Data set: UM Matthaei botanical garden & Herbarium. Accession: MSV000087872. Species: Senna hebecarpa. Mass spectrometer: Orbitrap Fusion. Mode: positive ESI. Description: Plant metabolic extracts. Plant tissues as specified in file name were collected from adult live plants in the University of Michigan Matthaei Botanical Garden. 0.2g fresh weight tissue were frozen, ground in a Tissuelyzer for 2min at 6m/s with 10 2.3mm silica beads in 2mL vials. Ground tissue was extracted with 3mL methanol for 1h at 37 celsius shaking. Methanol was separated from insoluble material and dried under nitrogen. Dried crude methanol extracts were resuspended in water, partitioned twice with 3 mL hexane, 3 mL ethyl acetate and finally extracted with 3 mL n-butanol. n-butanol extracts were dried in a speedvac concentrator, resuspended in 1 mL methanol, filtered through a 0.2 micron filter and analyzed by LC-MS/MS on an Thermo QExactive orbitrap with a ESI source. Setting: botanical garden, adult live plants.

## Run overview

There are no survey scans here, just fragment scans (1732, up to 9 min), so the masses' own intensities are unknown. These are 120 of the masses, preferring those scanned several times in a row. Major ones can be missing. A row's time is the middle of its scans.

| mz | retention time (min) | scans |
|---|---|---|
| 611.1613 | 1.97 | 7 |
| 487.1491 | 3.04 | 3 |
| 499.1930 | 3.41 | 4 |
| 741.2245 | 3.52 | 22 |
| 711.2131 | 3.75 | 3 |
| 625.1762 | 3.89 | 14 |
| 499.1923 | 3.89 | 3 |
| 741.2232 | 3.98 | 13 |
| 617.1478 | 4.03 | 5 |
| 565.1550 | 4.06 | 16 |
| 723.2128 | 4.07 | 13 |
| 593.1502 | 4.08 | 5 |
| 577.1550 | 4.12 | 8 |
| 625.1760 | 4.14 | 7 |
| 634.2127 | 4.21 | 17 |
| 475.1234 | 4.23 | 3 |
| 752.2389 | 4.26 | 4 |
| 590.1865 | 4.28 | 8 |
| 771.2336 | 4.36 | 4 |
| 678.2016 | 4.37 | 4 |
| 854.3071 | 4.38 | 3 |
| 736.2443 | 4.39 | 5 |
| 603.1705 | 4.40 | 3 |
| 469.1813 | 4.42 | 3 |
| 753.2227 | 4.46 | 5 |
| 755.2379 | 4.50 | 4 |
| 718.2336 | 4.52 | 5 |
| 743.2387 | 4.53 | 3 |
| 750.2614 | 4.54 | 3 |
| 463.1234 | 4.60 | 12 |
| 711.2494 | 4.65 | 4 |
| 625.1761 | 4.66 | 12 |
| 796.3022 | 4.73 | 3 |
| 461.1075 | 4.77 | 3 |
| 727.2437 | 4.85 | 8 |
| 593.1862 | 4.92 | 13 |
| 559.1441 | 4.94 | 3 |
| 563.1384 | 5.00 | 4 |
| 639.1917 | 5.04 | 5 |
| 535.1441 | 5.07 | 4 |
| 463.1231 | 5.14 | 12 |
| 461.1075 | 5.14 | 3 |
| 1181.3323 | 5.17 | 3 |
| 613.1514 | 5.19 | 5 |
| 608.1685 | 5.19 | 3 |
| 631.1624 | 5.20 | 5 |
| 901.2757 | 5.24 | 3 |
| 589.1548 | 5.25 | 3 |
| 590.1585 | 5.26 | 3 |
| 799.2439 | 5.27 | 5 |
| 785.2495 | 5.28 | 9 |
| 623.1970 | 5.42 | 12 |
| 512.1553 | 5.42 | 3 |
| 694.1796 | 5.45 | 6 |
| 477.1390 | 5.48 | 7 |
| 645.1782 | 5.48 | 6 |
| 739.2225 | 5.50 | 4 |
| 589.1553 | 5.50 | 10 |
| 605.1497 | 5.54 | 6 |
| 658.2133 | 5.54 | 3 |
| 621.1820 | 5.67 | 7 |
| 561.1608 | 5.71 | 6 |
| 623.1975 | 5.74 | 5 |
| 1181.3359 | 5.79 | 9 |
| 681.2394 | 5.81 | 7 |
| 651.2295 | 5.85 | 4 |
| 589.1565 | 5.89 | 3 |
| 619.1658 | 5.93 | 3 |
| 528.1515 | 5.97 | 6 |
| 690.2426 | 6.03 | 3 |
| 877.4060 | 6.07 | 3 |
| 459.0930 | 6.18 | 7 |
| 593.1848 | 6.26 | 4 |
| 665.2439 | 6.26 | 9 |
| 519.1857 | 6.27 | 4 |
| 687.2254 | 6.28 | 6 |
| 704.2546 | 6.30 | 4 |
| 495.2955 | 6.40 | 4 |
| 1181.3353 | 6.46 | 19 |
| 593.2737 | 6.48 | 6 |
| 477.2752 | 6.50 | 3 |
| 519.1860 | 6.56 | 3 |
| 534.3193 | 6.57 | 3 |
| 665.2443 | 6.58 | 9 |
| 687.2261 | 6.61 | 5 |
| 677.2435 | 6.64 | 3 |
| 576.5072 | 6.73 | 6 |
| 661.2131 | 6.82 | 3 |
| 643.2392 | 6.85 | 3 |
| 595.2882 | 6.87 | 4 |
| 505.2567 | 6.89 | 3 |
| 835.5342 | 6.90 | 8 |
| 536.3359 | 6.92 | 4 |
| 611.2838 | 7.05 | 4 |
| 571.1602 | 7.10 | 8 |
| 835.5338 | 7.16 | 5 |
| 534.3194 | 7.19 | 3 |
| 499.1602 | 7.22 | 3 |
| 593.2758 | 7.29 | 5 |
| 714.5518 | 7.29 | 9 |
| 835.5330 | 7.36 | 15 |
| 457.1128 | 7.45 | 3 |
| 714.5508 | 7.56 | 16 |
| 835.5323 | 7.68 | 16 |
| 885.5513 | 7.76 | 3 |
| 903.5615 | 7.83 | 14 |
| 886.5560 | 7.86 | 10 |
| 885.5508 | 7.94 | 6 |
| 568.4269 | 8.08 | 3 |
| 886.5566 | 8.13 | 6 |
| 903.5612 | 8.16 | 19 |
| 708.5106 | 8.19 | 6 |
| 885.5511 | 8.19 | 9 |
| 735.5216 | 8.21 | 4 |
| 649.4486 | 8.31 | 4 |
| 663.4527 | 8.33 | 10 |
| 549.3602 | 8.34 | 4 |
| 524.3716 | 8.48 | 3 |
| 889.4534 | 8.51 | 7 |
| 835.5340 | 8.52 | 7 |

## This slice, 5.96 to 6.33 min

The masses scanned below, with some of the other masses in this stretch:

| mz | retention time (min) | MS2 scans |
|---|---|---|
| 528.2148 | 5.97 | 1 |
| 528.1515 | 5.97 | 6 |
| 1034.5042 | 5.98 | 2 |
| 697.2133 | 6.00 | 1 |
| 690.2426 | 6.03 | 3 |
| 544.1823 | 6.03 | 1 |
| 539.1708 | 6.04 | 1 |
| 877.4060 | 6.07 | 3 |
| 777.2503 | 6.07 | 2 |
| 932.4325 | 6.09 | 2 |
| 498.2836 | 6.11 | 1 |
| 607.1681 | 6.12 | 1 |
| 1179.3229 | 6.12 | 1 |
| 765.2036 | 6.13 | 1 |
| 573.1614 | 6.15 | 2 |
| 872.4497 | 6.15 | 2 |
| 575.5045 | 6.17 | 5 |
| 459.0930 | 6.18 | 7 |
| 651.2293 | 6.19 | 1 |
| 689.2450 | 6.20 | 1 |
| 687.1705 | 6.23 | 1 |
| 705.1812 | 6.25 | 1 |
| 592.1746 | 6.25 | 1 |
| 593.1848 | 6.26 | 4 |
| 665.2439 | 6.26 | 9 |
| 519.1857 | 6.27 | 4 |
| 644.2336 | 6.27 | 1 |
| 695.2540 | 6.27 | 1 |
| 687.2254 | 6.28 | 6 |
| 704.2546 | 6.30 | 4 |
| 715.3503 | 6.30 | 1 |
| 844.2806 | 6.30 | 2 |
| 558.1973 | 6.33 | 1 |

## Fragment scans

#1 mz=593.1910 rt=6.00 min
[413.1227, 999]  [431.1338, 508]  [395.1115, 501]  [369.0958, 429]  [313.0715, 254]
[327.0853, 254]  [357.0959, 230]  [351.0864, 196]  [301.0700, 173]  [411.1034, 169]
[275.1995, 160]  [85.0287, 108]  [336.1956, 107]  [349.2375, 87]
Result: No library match. No formula scored well. Low-mass fragments fit 85.0287 C4H5O2+.

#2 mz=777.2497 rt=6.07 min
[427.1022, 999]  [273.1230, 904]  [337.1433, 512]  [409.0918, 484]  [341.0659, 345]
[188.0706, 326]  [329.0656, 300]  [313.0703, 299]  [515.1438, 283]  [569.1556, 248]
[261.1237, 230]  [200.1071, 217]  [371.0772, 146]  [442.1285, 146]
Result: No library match. No formula scored well.

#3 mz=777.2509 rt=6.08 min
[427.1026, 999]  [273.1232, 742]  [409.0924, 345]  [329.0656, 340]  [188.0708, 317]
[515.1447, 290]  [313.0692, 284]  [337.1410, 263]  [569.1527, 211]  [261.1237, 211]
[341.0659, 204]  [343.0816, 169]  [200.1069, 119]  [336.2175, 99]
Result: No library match. No formula scored well.

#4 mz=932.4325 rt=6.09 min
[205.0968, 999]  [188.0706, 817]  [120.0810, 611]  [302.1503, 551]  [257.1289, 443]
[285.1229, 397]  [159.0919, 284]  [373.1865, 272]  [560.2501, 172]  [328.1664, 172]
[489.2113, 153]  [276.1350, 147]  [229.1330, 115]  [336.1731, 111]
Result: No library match. No formula scored well. Low-mass fragments fit 159.0919 C10H11N2+, 120.0810 C8H10N+.

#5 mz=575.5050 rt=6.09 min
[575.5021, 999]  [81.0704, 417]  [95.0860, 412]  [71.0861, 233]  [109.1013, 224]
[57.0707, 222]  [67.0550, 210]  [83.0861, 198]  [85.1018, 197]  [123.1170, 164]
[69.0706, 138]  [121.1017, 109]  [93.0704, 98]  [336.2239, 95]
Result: C37H67O4+; most likely C37H68O5 as [M+H-H2O]+. No structure assigned. Confidence 0.92. Likely class: Glycerolipids.
Peak formulas, by exact mass: 575.5021 C37H67O4+ (precursor) | 123.1170 C9H15+ | 121.1017 C9H13+ | 109.1013 C8H13+ | 95.0860 C7H11+ | 93.0704 C7H9+ | 85.1018 C6H13+ | 83.0861 C6H11+ | 81.0704 C6H9+ | 71.0861 C5H11+ | 69.0706 C5H9+ | 67.0550 C5H7+ | 57.0707 C4H9+

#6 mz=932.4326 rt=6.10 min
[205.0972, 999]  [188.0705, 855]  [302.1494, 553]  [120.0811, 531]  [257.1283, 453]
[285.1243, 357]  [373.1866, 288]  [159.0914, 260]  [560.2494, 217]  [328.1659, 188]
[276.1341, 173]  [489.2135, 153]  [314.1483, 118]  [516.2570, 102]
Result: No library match. No formula scored well. Low-mass fragments fit 159.0914 C10H11N2+, 120.0811 C8H10N+.

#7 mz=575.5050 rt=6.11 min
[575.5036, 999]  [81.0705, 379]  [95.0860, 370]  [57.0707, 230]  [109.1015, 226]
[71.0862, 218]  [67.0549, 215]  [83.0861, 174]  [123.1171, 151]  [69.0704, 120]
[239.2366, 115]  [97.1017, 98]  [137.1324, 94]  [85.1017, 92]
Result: C37H67O4+; most likely C37H68O5 as [M+H-H2O]+. No structure assigned. Confidence 0.92. Likely class: Glycerolipids.
Peak formulas, by exact mass: 575.5036 C37H67O4+ (precursor) | 239.2366 C16H31O+ | 137.1324 C10H17+ | 123.1171 C9H15+ | 109.1015 C8H13+ | 97.1017 C7H13+ | 95.0860 C7H11+ | 85.1017 C6H13+ | 83.0861 C6H11+ | 81.0705 C6H9+ | 71.0862 C5H11+ | 69.0704 C5H9+ | 67.0549 C5H7+ | 57.0707 C4H9+

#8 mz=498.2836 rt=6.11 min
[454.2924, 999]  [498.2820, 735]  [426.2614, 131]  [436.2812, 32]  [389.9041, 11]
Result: Best ion formula, uncertain: C27H41NNaO6+. Confidence 0.80.
Peak formulas, by exact mass: 498.2820 C27H41NNaO6+ (precursor) | 454.2924 C26H41NNaO4+ | 426.2614 C24H37NNaO4+
Ranked candidates for C27H41NO6 [M+Na]+: CC12CCC(N(CCCO)C(=O)O)CC1CCC1C2CCC2(C)C(C3=CC(=O)OC3)CCC12O: 0.10 | not listed: 0.90

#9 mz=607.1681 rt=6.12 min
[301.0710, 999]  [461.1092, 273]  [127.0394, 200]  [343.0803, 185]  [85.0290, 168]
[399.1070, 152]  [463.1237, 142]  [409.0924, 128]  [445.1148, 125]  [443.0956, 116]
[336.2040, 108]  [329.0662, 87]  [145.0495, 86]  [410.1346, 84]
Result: Best ion formula, uncertain: C28H31O15+. Confidence 0.58.
Peak formulas, by exact mass: 463.1237 C22H23O11+ | 461.1092 C22H21O11+ | 445.1148 C22H21O10+ | 443.0956 C22H19O10+ | 409.0924 C22H17O8+ | 399.1070 C21H19O8+ | 343.0803 C18H15O7+ | 329.0662 C17H13O7+ | 301.0710 C16H13O6+ | 145.0495 C6H9O4+ | 127.0394 C6H7O3+ | 85.0290 C4H5O2+

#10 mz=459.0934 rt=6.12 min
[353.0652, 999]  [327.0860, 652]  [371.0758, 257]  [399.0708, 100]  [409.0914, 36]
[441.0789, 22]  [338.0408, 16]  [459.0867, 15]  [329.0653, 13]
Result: Ion formula C22H19O11+; adduct and structure open. Confidence 0.98.
Peak formulas, by exact mass: 399.0708 C20H15O9+ | 371.0758 C19H15O8+ | 353.0652 C19H13O7+ | 327.0860 C18H15O6+

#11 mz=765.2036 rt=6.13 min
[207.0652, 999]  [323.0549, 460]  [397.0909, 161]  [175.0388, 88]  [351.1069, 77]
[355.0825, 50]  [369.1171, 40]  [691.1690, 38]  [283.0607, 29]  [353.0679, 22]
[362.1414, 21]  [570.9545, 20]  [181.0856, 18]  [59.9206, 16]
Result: Best ion formula, uncertain: C38H37O17+. Confidence 0.53.
Peak formulas, by exact mass: 397.0909 C21H17O8+ | 369.1171 C17H21O9+ | 355.0825 C19H15O7+ | 351.1069 C17H19O8+ | 323.0549 C18H11O6+ | 207.0652 C11H11O4+ | 175.0388 C10H7O3+

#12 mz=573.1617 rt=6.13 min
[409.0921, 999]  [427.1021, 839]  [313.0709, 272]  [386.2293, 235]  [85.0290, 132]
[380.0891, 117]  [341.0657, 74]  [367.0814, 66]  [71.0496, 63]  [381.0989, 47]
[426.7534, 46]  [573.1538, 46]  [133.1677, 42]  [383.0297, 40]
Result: C28H29O13+; most likely C28H28O13 as [M+H]+. No structure assigned. Confidence 0.76.
Peak formulas, by exact mass: 427.1021 C22H19O9+ | 409.0921 C22H17O8+ | 381.0989 C21H17O7+ | 380.0891 C21H16O7+• | 367.0814 C20H15O7+ | 341.0657 C18H13O7+ | 313.0709 C17H13O6+ | 85.0290 C4H5O2+ | 71.0496 C4H7O+

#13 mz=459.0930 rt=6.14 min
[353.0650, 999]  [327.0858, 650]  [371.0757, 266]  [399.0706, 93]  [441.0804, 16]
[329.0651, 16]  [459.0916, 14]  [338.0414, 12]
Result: Ion formula C22H19O11+; adduct and structure open. Confidence 0.98.
Peak formulas, by exact mass: 459.0916 C22H19O11+ (precursor) | 399.0706 C20H15O9+ | 371.0757 C19H15O8+ | 353.0650 C19H13O7+ | 327.0858 C18H15O6+

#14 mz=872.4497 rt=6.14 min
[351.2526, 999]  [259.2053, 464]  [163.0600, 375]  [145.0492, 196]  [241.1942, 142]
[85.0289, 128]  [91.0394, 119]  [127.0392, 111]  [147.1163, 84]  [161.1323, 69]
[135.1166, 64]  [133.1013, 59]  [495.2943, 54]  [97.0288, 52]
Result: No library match. No formula scored well. Low-mass fragments fit 161.1323 C12H17+, 147.1163 C11H15+, 135.1166 C10H15+, 133.1013 C10H13+, 127.0392 C6H7O3+, 97.0288 C5H5O2+, 91.0394 C3H7O3+, 85.0289 C4H5O2+.

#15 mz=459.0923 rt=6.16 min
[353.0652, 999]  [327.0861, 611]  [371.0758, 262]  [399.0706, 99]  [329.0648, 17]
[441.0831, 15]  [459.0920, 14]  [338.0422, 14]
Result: Ion formula C22H19O11+; adduct and structure open. Confidence 0.98.
Peak formulas, by exact mass: 459.0920 C22H19O11+ (precursor) | 399.0706 C20H15O9+ | 371.0758 C19H15O8+ | 353.0652 C19H13O7+ | 327.0861 C18H15O6+

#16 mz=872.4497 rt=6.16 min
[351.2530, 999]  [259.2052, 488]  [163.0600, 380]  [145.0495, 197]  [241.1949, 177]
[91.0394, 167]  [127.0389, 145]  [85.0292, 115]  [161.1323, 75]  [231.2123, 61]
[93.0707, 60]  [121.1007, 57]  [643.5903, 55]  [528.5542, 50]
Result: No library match. No formula scored well. Low-mass fragments fit 161.1323 C12H17+, 121.1007 C9H13+, 93.0707 C7H9+, 91.0394 C3H7O3+, 85.0292 C4H5O2+.

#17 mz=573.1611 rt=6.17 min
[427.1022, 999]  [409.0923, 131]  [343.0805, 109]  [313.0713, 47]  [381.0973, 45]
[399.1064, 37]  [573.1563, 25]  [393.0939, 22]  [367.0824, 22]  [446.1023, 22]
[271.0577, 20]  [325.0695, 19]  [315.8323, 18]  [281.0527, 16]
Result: Ion formula C28H29O13+; adduct and structure open. Confidence 0.94.
Peak formulas, by exact mass: 573.1563 C28H29O13+ (precursor) | 427.1022 C22H19O9+ | 409.0923 C22H17O8+ | 381.0973 C21H17O7+ | 343.0805 C18H15O7+ | 313.0713 C17H13O6+
Ranked candidates for C28H30O14 [M+H-H2O]+: 3'-O-Methylmaysin, COc1cc(-c2cc(=O)c3c(O)c(C4OC(C)C(=O)C(O)C4OC4OC(C)C(O)C(O)C4O)c(O)cc3o2)ccc1O: 0.11 | not listed: 0.89

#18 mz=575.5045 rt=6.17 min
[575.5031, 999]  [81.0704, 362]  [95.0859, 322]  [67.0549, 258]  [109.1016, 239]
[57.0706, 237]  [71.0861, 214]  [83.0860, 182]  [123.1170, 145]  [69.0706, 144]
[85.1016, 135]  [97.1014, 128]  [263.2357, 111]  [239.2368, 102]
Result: C37H67O4+; most likely C37H68O5 as [M+H-H2O]+. No structure assigned. Confidence 0.92. Likely class: Glycerolipids.
Peak formulas, by exact mass: 575.5031 C37H67O4+ (precursor) | 239.2368 C16H31O+ | 123.1170 C9H15+ | 109.1016 C8H13+ | 97.1014 C7H13+ | 95.0859 C7H11+ | 85.1016 C6H13+ | 83.0860 C6H11+ | 81.0704 C6H9+ | 71.0861 C5H11+ | 69.0706 C5H9+ | 67.0549 C5H7+ | 57.0706 C4H9+

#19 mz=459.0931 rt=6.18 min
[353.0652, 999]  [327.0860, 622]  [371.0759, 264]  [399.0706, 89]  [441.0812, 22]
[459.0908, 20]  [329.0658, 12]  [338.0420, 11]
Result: Ion formula C22H19O11+; adduct and structure open. Confidence 0.98.
Peak formulas, by exact mass: 459.0908 C22H19O11+ (precursor) | 399.0706 C20H15O9+ | 371.0759 C19H15O8+ | 353.0652 C19H13O7+ | 327.0860 C18H15O6+

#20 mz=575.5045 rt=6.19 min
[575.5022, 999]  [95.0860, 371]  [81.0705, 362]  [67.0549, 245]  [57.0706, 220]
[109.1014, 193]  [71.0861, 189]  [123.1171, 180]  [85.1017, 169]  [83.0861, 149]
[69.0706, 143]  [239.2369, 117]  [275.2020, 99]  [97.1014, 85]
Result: C37H67O4+; most likely C37H68O5 as [M+H-H2O]+. No structure assigned. Confidence 0.94. Likely class: Glycerolipids.
Peak formulas, by exact mass: 575.5022 C37H67O4+ (precursor) | 275.2020 C18H27O2+ | 239.2369 C16H31O+ | 123.1171 C9H15+ | 109.1014 C8H13+ | 97.1014 C7H13+ | 95.0860 C7H11+ | 85.1017 C6H13+ | 83.0861 C6H11+ | 81.0705 C6H9+ | 71.0861 C5H11+ | 69.0706 C5H9+ | 67.0549 C5H7+ | 57.0706 C4H9+

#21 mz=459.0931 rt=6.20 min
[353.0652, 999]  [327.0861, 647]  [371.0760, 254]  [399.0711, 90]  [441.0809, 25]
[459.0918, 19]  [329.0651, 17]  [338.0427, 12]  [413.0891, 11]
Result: Ion formula C22H19O11+; adduct and structure open. Confidence 0.98.
Peak formulas, by exact mass: 459.0918 C22H19O11+ (precursor) | 399.0711 C20H15O9+ | 371.0760 C19H15O8+ | 353.0652 C19H13O7+ | 327.0861 C18H15O6+

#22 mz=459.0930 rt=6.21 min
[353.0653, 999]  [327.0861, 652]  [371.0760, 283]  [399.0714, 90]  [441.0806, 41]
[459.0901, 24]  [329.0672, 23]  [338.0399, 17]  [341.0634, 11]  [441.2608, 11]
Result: Ion formula C22H19O11+; adduct and structure open. Confidence 0.98.
Peak formulas, by exact mass: 459.0901 C22H19O11+ (precursor) | 441.0806 C22H17O10+ | 399.0714 C20H15O9+ | 371.0760 C19H15O8+ | 353.0653 C19H13O7+ | 327.0861 C18H15O6+

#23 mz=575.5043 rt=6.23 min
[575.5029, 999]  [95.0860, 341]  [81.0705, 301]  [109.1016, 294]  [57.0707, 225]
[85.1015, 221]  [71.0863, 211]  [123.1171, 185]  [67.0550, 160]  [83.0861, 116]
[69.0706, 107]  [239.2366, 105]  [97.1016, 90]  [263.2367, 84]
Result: C37H67O4+; most likely C37H68O5 as [M+H-H2O]+. No structure assigned. Confidence 0.93.
Peak formulas, by exact mass: 575.5029 C37H67O4+ (precursor) | 263.2367 C18H31O+ | 239.2366 C16H31O+ | 123.1171 C9H15+ | 109.1016 C8H13+ | 97.1016 C7H13+ | 95.0860 C7H11+ | 85.1015 C6H13+ | 83.0861 C6H11+ | 81.0705 C6H9+ | 71.0863 C5H11+ | 69.0706 C5H9+ | 67.0550 C5H7+ | 57.0707 C4H9+

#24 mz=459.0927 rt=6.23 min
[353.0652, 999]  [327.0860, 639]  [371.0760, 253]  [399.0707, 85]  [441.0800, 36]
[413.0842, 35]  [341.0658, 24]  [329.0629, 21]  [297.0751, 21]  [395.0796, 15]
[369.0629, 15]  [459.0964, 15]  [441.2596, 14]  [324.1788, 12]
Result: Ion formula C22H19O11+; adduct and structure open. Confidence 0.98.
Peak formulas, by exact mass: 459.0964 C22H19O11+ (precursor) | 399.0707 C20H15O9+ | 371.0760 C19H15O8+ | 353.0652 C19H13O7+ | 327.0860 C18H15O6+

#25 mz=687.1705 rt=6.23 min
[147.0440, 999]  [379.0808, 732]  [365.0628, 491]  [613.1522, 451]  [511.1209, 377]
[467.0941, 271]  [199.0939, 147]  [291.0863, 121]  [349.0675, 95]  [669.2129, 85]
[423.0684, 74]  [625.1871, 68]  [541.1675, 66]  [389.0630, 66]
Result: Best ion formula, uncertain: C36H31O14+. This ion alone may not settle the call. Confidence 0.79.
Peak formulas, by exact mass: 541.1675 C35H25O6+ | 379.0808 C21H15O7+ | 291.0863 C15H15O6+ | 147.0440 C9H7O2+

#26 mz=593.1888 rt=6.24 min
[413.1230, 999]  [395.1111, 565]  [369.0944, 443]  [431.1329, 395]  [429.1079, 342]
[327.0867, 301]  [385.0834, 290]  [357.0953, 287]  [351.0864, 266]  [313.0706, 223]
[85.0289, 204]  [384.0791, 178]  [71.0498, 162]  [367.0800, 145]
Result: C28H33O14+; most likely C28H32O14 as [M+H]+. No structure assigned. Confidence 0.94. Likely class: Flavonoids.
Peak formulas, by exact mass: 431.1329 C22H23O9+ | 413.1230 C22H21O8+ | 395.1111 C22H19O7+ | 367.0800 C20H15O7+ | 351.0864 C20H15O6+ | 327.0867 C18H15O6+ | 313.0706 C17H13O6+ | 85.0289 C4H5O2+ | 71.0498 C4H7O+
Ranked candidates for C28H32O14 [M+H]+: COc1cc(-c2cc(=O)c3c(O)c(C4CC(O)C(O)C(C)O4)c(OC4OC(CO)C(O)C(O)C4O)cc3o2)ccc1O: 0.18 | Torosaflavone B 3'-O-glucopyranoside, COc1ccc(-c2cc(=O)c3c(O)c(C4CC(O)C(O)C(C)O4)c(O)cc3o2)cc1OC1OC(CO)C(O)C(O)C1O: 0.05 | not listed: 0.77

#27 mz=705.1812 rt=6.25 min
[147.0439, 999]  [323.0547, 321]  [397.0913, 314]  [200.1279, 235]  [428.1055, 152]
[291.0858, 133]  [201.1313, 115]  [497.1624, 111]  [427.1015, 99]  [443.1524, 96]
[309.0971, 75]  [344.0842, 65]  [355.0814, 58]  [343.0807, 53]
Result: Best ion formula, uncertain: C36H33O15+. Confidence 0.81.
Peak formulas, by exact mass: 497.1624 C30H25O7+ | 428.1055 C29H16O4+• | 427.1015 C22H19O9+ | 397.0913 C21H17O8+ | 355.0814 C19H15O7+ | 343.0807 C18H15O7+ | 323.0547 C18H11O6+ | 309.0971 C15H17O7+ | 291.0858 C15H15O6+ | 147.0439 C9H7O2+

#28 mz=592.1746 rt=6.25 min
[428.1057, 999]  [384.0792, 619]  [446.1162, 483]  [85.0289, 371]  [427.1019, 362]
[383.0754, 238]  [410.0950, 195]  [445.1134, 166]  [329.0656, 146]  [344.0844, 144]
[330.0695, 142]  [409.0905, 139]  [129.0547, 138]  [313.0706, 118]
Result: Ion formula C28H31O14+; adduct and structure open. What was isolated is the M+1 isotope of that ion.

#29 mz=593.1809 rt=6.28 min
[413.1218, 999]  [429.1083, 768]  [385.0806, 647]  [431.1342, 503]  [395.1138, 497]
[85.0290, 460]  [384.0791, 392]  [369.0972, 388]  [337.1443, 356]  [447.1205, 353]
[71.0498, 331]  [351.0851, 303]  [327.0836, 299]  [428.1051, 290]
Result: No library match. Tentative formulas, best first: C27H33N2O11S+ 0.23. Low-mass fragments fit 85.0290 C4H5O2+, 71.0498 C4H7O+.

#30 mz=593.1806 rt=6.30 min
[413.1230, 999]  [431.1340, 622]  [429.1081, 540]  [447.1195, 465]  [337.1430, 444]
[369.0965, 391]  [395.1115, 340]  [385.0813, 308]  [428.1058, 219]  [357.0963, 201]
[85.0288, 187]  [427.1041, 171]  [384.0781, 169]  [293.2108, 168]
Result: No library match. Tentative formulas, best first: C27H33N2O11S+ 0.17. Low-mass fragments fit 85.0288 C4H5O2+.

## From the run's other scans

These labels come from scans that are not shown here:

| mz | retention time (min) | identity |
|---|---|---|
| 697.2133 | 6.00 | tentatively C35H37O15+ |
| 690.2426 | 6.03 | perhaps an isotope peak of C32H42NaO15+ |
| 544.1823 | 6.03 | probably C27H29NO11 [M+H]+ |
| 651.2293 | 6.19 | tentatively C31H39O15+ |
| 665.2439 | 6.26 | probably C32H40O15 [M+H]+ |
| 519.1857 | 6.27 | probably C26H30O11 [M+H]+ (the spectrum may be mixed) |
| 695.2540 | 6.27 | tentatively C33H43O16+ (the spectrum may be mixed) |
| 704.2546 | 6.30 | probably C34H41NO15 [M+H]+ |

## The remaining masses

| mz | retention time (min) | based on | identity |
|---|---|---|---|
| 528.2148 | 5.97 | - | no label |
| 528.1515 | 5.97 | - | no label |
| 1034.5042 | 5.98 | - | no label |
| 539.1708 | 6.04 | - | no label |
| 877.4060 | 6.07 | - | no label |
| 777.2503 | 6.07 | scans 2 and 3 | no label |
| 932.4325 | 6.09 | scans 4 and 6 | no label |
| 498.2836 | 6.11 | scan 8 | tentatively C27H41NNaO6+ |
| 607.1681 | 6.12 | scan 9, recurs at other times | tentatively C28H31O15+ (perhaps background, or a peak's tail) |
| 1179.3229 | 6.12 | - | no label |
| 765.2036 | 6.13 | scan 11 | tentatively C38H37O17+ |
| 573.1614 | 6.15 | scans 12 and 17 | probably C28H28O13 [M+H]+ |
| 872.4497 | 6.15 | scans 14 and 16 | no label |
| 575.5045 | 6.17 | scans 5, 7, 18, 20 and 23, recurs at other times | probably C37H68O5 [M+H-H2O]+ (perhaps background, or a peak's tail) |
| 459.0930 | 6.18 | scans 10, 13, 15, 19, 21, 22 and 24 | C22H19O11+ |
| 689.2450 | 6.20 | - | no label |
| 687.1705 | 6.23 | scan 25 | tentatively C36H31O14+ |
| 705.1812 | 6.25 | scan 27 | tentatively C36H33O15+ |
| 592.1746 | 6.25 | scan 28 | perhaps an isotope peak of C28H31O14+ |
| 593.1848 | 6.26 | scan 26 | probably C28H32O14 [M+H]+ |
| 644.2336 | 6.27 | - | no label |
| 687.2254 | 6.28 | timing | probably [M+Na]+ of the molecule that gives 665.2439 (C32H40O15) |
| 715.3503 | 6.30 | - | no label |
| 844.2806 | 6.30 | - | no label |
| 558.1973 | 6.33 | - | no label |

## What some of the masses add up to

- At 6.26 min, 2 masses probably come from one molecule, C32H40O15: 665.2439 [M+H]+ and 687.2254 [M+Na]+.